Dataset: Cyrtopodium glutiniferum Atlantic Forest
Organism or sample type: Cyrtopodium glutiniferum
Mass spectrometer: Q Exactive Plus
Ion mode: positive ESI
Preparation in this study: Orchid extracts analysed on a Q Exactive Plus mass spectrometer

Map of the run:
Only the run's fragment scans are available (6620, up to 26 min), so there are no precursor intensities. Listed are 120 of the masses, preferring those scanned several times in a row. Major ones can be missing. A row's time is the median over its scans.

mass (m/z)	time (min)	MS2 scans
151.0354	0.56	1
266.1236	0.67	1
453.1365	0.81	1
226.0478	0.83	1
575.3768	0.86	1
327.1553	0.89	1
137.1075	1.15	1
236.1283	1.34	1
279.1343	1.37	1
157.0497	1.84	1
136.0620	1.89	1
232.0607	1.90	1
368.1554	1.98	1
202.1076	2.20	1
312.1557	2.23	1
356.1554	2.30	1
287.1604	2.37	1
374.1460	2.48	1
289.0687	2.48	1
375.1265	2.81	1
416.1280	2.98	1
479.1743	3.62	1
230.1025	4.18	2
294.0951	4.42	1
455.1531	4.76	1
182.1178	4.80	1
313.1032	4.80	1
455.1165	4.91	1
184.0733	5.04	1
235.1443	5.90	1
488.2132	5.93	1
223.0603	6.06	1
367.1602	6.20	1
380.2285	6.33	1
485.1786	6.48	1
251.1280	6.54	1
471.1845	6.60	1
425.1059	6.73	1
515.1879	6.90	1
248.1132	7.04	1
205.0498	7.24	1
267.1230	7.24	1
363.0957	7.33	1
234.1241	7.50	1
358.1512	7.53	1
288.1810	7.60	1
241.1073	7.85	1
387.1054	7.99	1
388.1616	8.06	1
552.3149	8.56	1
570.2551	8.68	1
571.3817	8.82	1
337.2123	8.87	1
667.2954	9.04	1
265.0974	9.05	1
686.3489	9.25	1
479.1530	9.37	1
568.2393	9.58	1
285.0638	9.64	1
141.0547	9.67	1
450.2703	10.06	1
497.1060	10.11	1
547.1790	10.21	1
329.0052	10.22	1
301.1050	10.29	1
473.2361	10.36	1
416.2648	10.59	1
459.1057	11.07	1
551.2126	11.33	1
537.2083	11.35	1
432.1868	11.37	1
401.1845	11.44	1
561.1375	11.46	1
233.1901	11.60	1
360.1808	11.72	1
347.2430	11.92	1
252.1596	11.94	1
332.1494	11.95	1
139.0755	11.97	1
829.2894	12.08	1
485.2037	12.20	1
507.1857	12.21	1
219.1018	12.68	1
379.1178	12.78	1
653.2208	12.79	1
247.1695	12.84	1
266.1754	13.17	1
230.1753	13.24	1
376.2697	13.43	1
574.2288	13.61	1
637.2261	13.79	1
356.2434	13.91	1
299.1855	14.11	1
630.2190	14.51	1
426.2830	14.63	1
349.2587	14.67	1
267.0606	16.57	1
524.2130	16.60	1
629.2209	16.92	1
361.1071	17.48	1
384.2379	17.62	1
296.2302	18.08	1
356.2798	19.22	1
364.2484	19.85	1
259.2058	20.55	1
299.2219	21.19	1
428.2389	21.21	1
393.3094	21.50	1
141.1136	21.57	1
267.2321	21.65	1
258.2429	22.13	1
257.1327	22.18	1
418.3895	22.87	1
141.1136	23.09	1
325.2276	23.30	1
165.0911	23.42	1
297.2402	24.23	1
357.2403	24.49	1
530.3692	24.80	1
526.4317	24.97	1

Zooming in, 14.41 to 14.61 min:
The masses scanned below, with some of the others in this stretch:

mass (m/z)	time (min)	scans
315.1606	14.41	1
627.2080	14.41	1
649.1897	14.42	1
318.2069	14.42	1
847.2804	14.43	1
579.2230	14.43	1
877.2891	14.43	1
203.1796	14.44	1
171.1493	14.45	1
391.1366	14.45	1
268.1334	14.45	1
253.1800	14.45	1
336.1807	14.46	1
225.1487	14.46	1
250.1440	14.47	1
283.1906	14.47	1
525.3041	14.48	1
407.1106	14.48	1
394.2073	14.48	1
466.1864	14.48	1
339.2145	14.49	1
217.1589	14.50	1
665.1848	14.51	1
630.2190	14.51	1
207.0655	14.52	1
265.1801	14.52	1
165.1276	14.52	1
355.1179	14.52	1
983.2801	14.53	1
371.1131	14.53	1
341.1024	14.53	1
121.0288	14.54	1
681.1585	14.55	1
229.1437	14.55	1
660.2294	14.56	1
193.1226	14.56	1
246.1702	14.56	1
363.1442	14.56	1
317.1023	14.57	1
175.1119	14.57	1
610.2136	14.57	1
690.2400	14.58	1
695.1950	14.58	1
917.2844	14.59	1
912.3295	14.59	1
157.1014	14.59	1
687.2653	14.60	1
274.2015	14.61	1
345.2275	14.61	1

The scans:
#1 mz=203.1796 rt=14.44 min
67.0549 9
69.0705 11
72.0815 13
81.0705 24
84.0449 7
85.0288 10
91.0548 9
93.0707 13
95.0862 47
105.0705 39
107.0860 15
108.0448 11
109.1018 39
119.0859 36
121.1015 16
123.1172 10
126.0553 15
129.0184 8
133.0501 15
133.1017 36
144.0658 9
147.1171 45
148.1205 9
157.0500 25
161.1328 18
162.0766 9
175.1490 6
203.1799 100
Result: Composition C15H23+; not identified further.
Peaks: 67.0549: C5H7+; 69.0705: C5H9+; 81.0705: C6H9+; 91.0548: C7H7+; 93.0707: C7H9+; 95.0862: C7H11+; 105.0705: C8H9+ (C7H14 lost); 107.0860: C8H11+ (C7H12 lost); 109.1018: C8H13+ (C7H10 lost); 119.0859: C9H11+ (C6H12 lost); 121.1015: C9H13+ (C6H10 lost); 123.1172: C9H15+ (C6H8 lost); 133.1017: C10H13+ (C5H10 lost); 147.1171: C11H15+ (C4H8 lost); 161.1328: C12H17+ (C3H6 lost); 175.1490: C13H19+ (C2H4 lost); 203.1799: precursor

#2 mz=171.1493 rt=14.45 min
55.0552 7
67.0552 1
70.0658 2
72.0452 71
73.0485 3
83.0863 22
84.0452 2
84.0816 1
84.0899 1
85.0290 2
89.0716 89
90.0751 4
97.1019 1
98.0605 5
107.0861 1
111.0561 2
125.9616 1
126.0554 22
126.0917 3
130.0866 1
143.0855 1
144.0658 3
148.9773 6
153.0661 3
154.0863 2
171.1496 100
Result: Likely formula C9H18N2O ([M+H]+, ion C9H19N2O+).
Structure candidates for C9H18N2O [M+H]+, most likely first: 3-Cyclohexyl-1,1-dimethylurea, CN(C)C(=O)NC1CCCCC1 20%; not listed 80%
Peaks: 55.0552: C4H7+; 72.0452: C3H6NO+ (C6H13N lost); 83.0863: C6H11+ (C3H8N2O lost); 89.0716: C3H9N2O+ (C6H10 lost); 98.0605: C5H8NO+ (C4H11N lost); 171.1496: precursor

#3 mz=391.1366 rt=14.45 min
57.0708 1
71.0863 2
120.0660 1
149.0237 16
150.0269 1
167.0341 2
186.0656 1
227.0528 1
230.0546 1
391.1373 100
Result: Likely formula C18H24O8 ([M+Na]+, ion C18H24NaO8+). Another ion of the same compound would help confirm this.
Peaks: 57.0708: C4H9+; 71.0863: C5H11+; 149.0237: C8H5O3+; 167.0341: C8H7O4+; 227.0528: C8H12NaO6+; 391.1373: precursor

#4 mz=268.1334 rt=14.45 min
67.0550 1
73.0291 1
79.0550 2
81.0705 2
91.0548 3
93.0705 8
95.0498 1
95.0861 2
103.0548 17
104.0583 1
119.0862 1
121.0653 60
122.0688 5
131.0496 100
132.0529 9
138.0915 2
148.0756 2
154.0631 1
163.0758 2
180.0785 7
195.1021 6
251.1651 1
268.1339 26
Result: Composition C17H18NO2+; not identified further. Likely class: Cinnamic acids and derivatives.
Peaks: 93.0705: C7H9+; 103.0548: C8H7+; 121.0653: C8H9O+; 131.0496: C9H7O+; 268.1339: precursor

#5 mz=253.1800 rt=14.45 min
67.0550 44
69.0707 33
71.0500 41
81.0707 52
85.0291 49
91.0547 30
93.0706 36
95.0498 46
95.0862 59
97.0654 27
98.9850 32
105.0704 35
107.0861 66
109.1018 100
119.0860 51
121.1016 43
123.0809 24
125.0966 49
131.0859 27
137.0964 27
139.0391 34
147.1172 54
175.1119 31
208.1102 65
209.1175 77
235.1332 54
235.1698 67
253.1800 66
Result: Composition C15H25O3+; not identified further.
Peaks: 67.0550: C5H7+; 69.0707: C5H9+; 71.0500: C4H7O+; 81.0707: C6H9+; 85.0291: C4H5O2+; 91.0547: C7H7+; 93.0706: C7H9+; 95.0498: C6H7O+; 95.0862: C7H11+; 97.0654: C6H9O+; 105.0704: C8H9+; 107.0861: C8H11+; 109.1018: C8H13+; 119.0860: C9H11+; 121.1016: C9H13+; 123.0809: C8H11O+; 125.0966: C8H13O+; 131.0859: C10H11+; 137.0964: C9H13O+; 139.0391: C7H7O3+; 147.1172: C11H15+; 175.1119: C12H15O+; 209.1175: C12H17O3+ (C3H8 lost); 235.1698: C15H23O2+ (H2O lost); 253.1800: precursor

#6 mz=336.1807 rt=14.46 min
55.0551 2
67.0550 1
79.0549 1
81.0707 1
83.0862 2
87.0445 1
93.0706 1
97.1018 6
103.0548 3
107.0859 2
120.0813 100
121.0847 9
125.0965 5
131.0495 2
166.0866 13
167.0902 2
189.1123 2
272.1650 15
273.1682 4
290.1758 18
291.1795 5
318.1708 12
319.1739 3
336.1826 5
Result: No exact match. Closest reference: 3-hydroxynonanoyl phenylalanine, CCCCCCC(O)CC(=O)NC(Cc1ccccc1)C(=O)O ([M+H]+ 322.2013), shifted by +13.9793 (+O -H2). So [M+H]+ of C18H25NO5. The formula is firmer than the structure.
Peaks: 55.0551: C4H7+; 67.0550: C5H7+; 79.0549: C6H7+; 81.0707: C6H9+; 93.0706: C7H9+; 97.1018: C7H13+; 120.0813: C8H10N+; 125.0965: C8H13O+; 131.0495: C9H7O+; 166.0866: C9H12NO2+; 272.1650: C17H22NO2+ (CH2O2 + H2O lost); 290.1758: C17H24NO3+ (CH2O2 lost); 318.1708: C18H24NO4+ (H2O lost); 336.1826: precursor

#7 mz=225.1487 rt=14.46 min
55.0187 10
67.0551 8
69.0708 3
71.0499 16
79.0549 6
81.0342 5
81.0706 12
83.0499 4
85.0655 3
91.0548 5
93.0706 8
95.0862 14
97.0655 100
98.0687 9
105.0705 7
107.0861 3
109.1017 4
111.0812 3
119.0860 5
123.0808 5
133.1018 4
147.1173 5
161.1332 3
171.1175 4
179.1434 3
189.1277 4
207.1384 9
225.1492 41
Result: Composition C13H21O3+; not identified further.
Peaks: 55.0187: C3H3O+; 67.0551: C5H7+; 71.0499: C4H7O+; 79.0549: C6H7+; 81.0342: C5H5O+; 81.0706: C6H9+; 83.0499: C5H7O+; 91.0548: C7H7+; 93.0706: C7H9+; 95.0862: C7H11+; 97.0655: C6H9O+; 105.0705: C8H9+; 119.0860: C9H11+; 123.0808: C8H11O+; 147.1173: C11H15+ (C2H6O3 lost); 207.1384: C13H19O2+ (H2O lost); 225.1492: precursor

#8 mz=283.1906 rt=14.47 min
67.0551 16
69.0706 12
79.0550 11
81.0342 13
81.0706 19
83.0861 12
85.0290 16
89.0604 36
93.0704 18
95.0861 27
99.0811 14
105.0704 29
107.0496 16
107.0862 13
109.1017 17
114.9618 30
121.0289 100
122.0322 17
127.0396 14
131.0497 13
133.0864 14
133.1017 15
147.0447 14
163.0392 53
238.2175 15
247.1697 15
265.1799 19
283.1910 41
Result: Likely formula C16H26O4 ([M+H]+, ion C16H27O4+).
Peaks: 67.0551: C5H7+; 69.0706: C5H9+; 79.0550: C6H7+; 81.0342: C5H5O+; 81.0706: C6H9+; 83.0861: C6H11+; 85.0290: C4H5O2+; 93.0704: C7H9+; 95.0861: C7H11+; 99.0811: C6H11O+; 105.0704: C8H9+; 107.0496: C7H7O+; 107.0862: C8H11+; 109.1017: C8H13+; 121.0289: C7H5O2+; 127.0396: C6H7O3+; 131.0497: C9H7O+; 133.1017: C10H13+; 147.0447: C9H7O2+; 247.1697: C16H23O2+ (2 H2O lost); 265.1799: C16H25O3+ (H2O lost); 283.1910: precursor

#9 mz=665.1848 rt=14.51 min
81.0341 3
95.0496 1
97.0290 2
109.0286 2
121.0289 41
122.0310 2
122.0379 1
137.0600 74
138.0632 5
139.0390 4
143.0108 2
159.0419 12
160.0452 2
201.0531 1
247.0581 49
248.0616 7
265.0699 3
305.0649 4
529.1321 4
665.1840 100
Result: Likely formula C32H34O14 ([M+Na]+, ion C32H34NaO14+).
Peaks: 121.0289: C7H5O2+; 137.0600: C8H9O2+; 139.0390: C7H7O3+; 159.0419: C8H8NaO2+; 247.0581: C11H12NaO5+; 265.0699: C11H14NaO6+; 305.0649: C13H14NaO7+; 665.1840: precursor

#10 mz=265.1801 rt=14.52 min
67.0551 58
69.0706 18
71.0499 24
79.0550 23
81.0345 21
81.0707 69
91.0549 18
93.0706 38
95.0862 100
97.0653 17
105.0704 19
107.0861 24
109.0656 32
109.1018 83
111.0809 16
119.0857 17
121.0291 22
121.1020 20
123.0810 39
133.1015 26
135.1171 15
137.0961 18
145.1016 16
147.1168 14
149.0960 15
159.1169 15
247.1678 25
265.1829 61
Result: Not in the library, but it fragments like b-Caryophyllene oxide (C=C1CCC2OC2(C)CCC2C1CC2(C)C) offset by +43.9898 = +CO2. So [M+H]+ of C16H24O3. Reads as a carboxyl group added. Treat the relationship as a lead only.
Peaks: 67.0551: C5H7+; 69.0706: C5H9+; 71.0499: C4H7O+; 79.0550: C6H7+; 81.0707: C6H9+; 91.0549: C7H7+; 93.0706: C7H9+; 95.0862: C7H11+; 97.0653: C6H9O+; 105.0704: C8H9+; 107.0861: C8H11+; 109.0656: C7H9O+; 109.1018: C8H13+; 111.0809: C7H11O+; 119.0857: C9H11+; 121.0291: C7H5O2+; 121.1020: C9H13+; 123.0810: C8H11O+; 133.1015: C10H13+; 135.1171: C10H15+; 137.0961: C9H13O+; 145.1016: C11H13+; 147.1168: C11H15+; 159.1169: C12H15+; 265.1829: precursor

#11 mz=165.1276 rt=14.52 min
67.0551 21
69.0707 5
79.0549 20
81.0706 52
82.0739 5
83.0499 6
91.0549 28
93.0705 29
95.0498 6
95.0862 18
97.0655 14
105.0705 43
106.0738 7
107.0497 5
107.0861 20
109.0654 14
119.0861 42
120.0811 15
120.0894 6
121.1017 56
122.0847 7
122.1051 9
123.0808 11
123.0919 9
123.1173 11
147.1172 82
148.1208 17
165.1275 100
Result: Level 4: C11H17O+.
Peaks: 67.0551: C5H7+ (C6H10O lost); 69.0707: C5H9+ (C6H8O lost); 79.0549: C6H7+ (C5H10O lost); 81.0706: C6H9+ (C5H8O lost); 83.0499: C5H7O+ (C6H10 lost); 91.0549: C7H7+ (C4H10O lost); 93.0705: C7H9+ (C4H8O lost); 95.0498: C6H7O+ (C5H10 lost); 95.0862: C7H11+ (C4H6O lost); 97.0655: C6H9O+ (C5H8 lost); 105.0705: C8H9+ (C3H8O lost); 107.0497: C7H7O+ (C4H10 lost); 107.0861: C8H11+ (C3H6O lost); 109.0654: C7H9O+ (C4H8 lost); 119.0861: C9H11+ (C2H6O lost); 121.1017: C9H13+ (C2H4O lost); 123.0808: C8H11O+ (C3H6 lost); 123.1173: C9H15+ (C2H2O lost); 147.1172: C11H15+ (H2O lost); 165.1275: precursor

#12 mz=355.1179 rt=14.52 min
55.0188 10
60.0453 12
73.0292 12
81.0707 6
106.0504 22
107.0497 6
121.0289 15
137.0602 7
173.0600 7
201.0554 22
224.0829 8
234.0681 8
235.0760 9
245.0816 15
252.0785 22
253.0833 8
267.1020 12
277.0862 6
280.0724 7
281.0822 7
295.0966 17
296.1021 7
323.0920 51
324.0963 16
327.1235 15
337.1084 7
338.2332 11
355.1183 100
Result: Composition C20H19O6+; not identified further.
Peaks: 55.0188: C3H3O+; 73.0292: C3H5O2+; 81.0707: C6H9+; 107.0497: C7H7O+; 121.0289: C7H5O2+; 137.0602: C8H9O2+; 173.0600: C11H9O2+; 201.0554: C12H9O3+; 234.0681: C16H10O2+•; 235.0760: C16H11O2+; 245.0816: C14H13O4+; 252.0785: C16H12O3+•; 267.1020: C17H15O3+ (C3H4O3 lost); 277.0862: C18H13O3+ (C2H6O3 lost); 281.0822: C17H13O4+ (C3H6O2 lost); 323.0920: C19H15O5+ (CH4O lost); 327.1235: C19H19O5+ (CO lost); 337.1084: C20H17O5+ (H2O lost); 355.1183: precursor

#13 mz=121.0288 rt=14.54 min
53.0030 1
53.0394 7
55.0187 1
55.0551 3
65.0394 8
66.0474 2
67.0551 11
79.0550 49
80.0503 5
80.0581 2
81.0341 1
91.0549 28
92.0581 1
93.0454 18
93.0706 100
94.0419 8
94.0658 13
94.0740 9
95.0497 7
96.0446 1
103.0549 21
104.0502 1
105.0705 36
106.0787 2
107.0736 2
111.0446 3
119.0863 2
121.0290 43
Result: Composition C7H5O2+; not identified further. Some main peaks are unassigned, so the spectrum may be mixed.

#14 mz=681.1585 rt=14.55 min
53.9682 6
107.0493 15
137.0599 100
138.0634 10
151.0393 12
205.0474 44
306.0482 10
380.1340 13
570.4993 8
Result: Appears at about the same time as scan 9, and the two masses fit one molecule, C32H34O14, as [M+Na]+ there and [M+K]+ here. That would make the ion C32H34KO14+.
Peaks: 107.0493: C7H7O+; 137.0599: C8H9O2+; 151.0393: C8H7O3+; 205.0474: C6H14KO5+

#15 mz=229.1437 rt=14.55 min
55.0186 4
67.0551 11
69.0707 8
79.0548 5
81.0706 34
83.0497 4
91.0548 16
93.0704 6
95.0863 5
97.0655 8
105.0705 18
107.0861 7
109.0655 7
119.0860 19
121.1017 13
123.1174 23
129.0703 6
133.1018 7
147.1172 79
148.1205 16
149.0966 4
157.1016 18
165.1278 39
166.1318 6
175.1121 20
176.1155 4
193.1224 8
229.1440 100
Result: Level 3: C12H20O4 | [M+H]+ | FA 12:2;O2 or isomer. The places of the oxygens and of any double bond are not determined.
Peaks: 55.0186: C3H3O+; 67.0551: C5H7+; 69.0707: C5H9+; 79.0548: C6H7+; 81.0706: C6H9+; 83.0497: C5H7O+; 91.0548: C7H7+; 93.0704: C7H9+; 95.0863: C7H11+; 97.0655: C6H9O+; 105.0705: C8H9+; 107.0861: C8H11+; 109.0655: C7H9O+; 119.0860: C9H11+; 121.1017: C9H13+; 123.1174: C9H15+; 129.0703: C10H9+; 133.1018: C10H13+; 147.1172: C11H15+; 157.1016: C12H13+; 165.1278: C11H17O+ (CH2O2 + H2O lost); 175.1121: C12H15O+ (3 H2O lost); 193.1224: C12H17O2+ (2 H2O lost); 229.1440: precursor

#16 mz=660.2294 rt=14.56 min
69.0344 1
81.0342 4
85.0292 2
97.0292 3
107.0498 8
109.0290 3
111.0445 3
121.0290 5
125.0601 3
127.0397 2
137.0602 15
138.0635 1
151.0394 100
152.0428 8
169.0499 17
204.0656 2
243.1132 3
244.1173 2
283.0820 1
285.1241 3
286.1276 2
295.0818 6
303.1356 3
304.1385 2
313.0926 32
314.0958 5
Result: Comes out with scan 9, and the two masses fit one molecule, C32H34O14, as [M+Na]+ there and [M+NH4]+ here. The ion is then C32H38NO14+.
Peaks: 107.0498: C7H7O+; 121.0290: C7H5O2+; 137.0602: C8H9O2+; 151.0394: C8H7O3+; 169.0499: C8H9O4+; 295.0818: C14H15O7+; 313.0926: C14H17O8+

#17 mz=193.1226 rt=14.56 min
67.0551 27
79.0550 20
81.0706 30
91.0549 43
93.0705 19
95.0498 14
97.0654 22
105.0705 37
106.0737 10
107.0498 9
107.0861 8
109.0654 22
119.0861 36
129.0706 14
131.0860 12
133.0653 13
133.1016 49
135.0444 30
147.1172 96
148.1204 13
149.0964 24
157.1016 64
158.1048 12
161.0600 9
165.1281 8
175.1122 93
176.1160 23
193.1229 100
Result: Elutes with scan 15, and together they fit one molecule, C12H20O4, as [M+H]+ there and [M+H-2H2O]+ here. So this ion is probably C12H17O2+.
Peaks: 67.0551: C5H7+; 79.0550: C6H7+; 81.0706: C6H9+; 91.0549: C7H7+; 93.0705: C7H9+; 95.0498: C6H7O+ (C6H10O lost); 97.0654: C6H9O+ (C6H8O lost); 105.0705: C8H9+ (C4H8O2 lost); 107.0498: C7H7O+ (C5H10O lost); 107.0861: C8H11+ (C4H6O2 lost); 109.0654: C7H9O+ (C5H8O lost); 119.0861: C9H11+ (C3H6O2 lost); 129.0706: C10H9+; 131.0860: C10H11+ (C2H6O2 lost); 133.0653: C9H9O+ (C3H8O lost); 133.1016: C10H13+ (C2H4O2 lost); 135.0444: C8H7O2+ (C4H10 lost); 147.1172: C11H15+ (CH2O2 lost); 149.0964: C10H13O+ (C2H4O lost); 157.1016: C12H13+ (2 H2O lost); 165.1281: C11H17O+ (CO lost); 175.1122: C12H15O+ (H2O lost); 193.1229: precursor

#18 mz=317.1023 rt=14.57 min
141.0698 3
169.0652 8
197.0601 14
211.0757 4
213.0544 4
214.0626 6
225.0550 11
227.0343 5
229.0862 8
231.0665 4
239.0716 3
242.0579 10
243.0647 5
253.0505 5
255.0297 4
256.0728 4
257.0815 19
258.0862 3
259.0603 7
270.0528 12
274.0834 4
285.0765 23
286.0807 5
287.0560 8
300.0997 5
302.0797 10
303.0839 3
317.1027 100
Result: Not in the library, but it fragments like 3,4,6-trimethoxyphenanthrene-2,7-diol (COc1cc2c(ccc3cc(O)c(OC)c(OC)c32)cc1O) offset by +15.9949 = +O. Formula C17H16O6, [M+H]+. Likely change: an extra oxygen (hydroxylated or oxidized form). The formula is firmer than the structure.
Peaks: 169.0652: C12H9O+; 197.0601: C13H9O2+; 211.0757: C14H11O2+; 214.0626: C13H10O3+•; 225.0550: C14H9O3+ (C3H8O3 lost); 229.0862: C14H13O3+ (C3H4O3 lost); 231.0665: C13H11O4+ (C4H6O2 lost); 239.0716: C15H11O3+ (C2H6O3 lost); 242.0579: C14H10O4+•; 257.0815: C15H13O4+ (C2H4O2 lost); 259.0603: C14H11O5+ (C3H6O lost); 270.0528: C15H10O5+•; 285.0765: C16H13O5+ (CH4O lost); 287.0560: C15H11O6+ (C2H6 lost); 302.0797: C16H14O6+•; 317.1027: precursor

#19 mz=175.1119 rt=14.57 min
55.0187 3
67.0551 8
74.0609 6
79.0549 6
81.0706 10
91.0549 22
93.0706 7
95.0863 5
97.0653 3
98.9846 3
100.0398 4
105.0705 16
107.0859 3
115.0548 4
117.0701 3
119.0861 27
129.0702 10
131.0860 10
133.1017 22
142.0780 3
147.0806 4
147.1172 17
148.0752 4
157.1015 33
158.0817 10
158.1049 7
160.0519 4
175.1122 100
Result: Composition C12H15O+; not identified further. May be an in-source fragment.
Peaks: 55.0187: C3H3O+; 67.0551: C5H7+; 79.0549: C6H7+ (C6H8O lost); 81.0706: C6H9+ (C6H6O lost); 91.0549: C7H7+ (C5H8O lost); 93.0706: C7H9+ (C5H6O lost); 95.0863: C7H11+ (C5H4O lost); 97.0653: C6H9O+ (C6H6 lost); 105.0705: C8H9+ (C4H6O lost); 107.0859: C8H11+ (C4H4O lost); 115.0548: C9H7+ (C3H8O lost); 117.0701: C9H9+ (C3H6O lost); 119.0861: C9H11+ (C3H4O lost); 129.0702: C10H9+ (C2H6O lost); 131.0860: C10H11+ (C2H4O lost); 133.1017: C10H13+ (C2H2O lost); 142.0780: C11H10+•; 147.0806: C10H11O+ (C2H4 lost); 147.1172: C11H15+ (CO lost); 157.1015: C12H13+ (H2O lost); 175.1122: precursor

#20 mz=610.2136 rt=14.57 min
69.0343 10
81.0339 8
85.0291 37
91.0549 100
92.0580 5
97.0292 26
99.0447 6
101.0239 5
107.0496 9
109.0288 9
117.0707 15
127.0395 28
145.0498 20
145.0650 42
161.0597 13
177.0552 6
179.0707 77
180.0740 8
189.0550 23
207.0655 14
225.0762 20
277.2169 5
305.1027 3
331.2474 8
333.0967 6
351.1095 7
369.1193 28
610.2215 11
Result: Likely formula C28H32O14 ([M+NH4]+, ion C28H36NO14+).
Peaks: 69.0343: C4H5O+; 81.0339: C5H5O+; 85.0291: C4H5O2+; 91.0549: C7H7+; 97.0292: C5H5O2+; 99.0447: C5H7O2+; 101.0239: C4H5O3+; 107.0496: C7H7O+; 109.0288: C6H5O2+; 117.0707: C9H9+; 127.0395: C6H7O3+; 145.0498: C6H9O4+; 145.0650: C10H9O+; 161.0597: C10H9O2+; 177.0552: C10H9O3+; 179.0707: C10H11O3+; 189.0550: C11H9O3+; 207.0655: C11H11O4+; 225.0762: C11H13O5+; 277.2169: C18H29O2+; 351.1095: C17H19O8+; 369.1193: C17H21O9+; 610.2215: precursor

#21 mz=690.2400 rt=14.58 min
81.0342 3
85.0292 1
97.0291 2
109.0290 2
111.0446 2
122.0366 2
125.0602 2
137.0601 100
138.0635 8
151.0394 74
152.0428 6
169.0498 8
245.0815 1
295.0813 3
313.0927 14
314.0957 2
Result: Likely formula C33H36O15 ([M+NH4]+, ion C33H40NO15+).
Peaks: 137.0601: C8H9O2+; 151.0394: C8H7O3+; 169.0498: C8H9O4+; 313.0927: C14H17O8+

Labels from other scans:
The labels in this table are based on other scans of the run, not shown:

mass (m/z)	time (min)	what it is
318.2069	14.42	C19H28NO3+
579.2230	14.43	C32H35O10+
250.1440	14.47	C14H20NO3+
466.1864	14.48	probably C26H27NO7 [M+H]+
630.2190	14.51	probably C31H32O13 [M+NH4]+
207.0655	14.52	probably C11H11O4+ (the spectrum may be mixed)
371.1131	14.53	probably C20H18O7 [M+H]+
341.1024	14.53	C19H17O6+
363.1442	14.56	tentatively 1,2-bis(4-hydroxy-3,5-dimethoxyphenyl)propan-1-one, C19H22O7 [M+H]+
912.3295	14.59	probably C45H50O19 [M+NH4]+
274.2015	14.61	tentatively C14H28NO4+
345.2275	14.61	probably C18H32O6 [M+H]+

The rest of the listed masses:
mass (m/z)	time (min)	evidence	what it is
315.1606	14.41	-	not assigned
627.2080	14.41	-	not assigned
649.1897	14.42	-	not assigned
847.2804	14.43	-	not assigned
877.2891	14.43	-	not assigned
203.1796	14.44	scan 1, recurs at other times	C15H23+ (perhaps background, or a peak's tail)
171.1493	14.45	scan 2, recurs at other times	probably C9H18N2O [M+H]+ (perhaps background, or a peak's tail)
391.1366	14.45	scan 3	probably C18H24O8 [M+Na]+
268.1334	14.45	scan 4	C17H18NO2+
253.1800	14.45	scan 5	C15H25O3+
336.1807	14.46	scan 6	probably C18H25NO5 [M+H]+
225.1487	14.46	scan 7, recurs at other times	C13H21O3+ (perhaps background, or a peak's tail)
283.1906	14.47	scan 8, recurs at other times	probably C16H26O4 [M+H]+ (perhaps background, or a peak's tail)
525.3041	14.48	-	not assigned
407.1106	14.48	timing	probably [M+K]+ of the molecule that gives 391.1366 (C18H24O8)
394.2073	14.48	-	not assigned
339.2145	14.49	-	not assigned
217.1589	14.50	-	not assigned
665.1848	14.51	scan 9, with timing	probably [M+Na]+ of the molecule that gives 660.2294 (C32H34O14)
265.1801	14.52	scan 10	probably C16H24O3 [M+H]+
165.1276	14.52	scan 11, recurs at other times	C11H17O+ (perhaps background, or a peak's tail)
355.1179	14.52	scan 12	C20H19O6+
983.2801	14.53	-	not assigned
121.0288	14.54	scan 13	probably C7H5O2+ (the spectrum may be mixed)
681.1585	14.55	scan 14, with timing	probably [M+K]+ of the molecule that gives 660.2294 (C32H34O14)
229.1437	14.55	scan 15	tentatively FA 12:2;O2 or an isomer, C12H20O4 [M+H]+
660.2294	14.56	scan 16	probably C32H34O14 [M+NH4]+
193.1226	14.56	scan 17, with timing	probably [M+H-2H2O]+ of the molecule that gives 229.1437 (tentatively FA 12:2;O2 or an isomer)
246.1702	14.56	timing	probably [M+NH4]+ of the molecule that gives 229.1437 (tentatively FA 12:2;O2 or an isomer)
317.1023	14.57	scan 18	probably C17H16O6 [M+H]+
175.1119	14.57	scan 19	C12H15O+
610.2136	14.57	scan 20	probably C28H32O14 [M+NH4]+
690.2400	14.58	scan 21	probably C33H36O15 [M+NH4]+
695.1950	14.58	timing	probably [M+Na]+ of the molecule that gives 690.2400 (C33H36O15)
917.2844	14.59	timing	probably [M+Na]+ of the molecule that gives 912.3295 (C45H50O19)
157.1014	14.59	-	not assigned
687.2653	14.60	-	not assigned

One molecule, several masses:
- At 14.45 min, 2 masses probably come from one molecule, C18H24O8: 391.1366 [M+Na]+ and 407.1106 [M+K]+.
- At 14.55 min, 3 masses probably come from one molecule, tentatively FA 12:2;O2 or an isomer (C12H20O4): 229.1437 [M+H]+, 246.1702 [M+NH4]+ and 193.1226 [M+H-2H2O]+.
- At 14.56 min, 3 masses probably come from one molecule, C32H34O14: 660.2294 [M+NH4]+, 665.1848 [M+Na]+ and 681.1585 [M+K]+.
- At 14.58 min, 2 masses probably come from one molecule, C33H36O15: 690.2400 [M+NH4]+ and 695.1950 [M+Na]+.
- At 14.59 min, 2 masses probably come from one molecule, C45H50O19: 912.3295 [M+NH4]+ and 917.2844 [M+Na]+.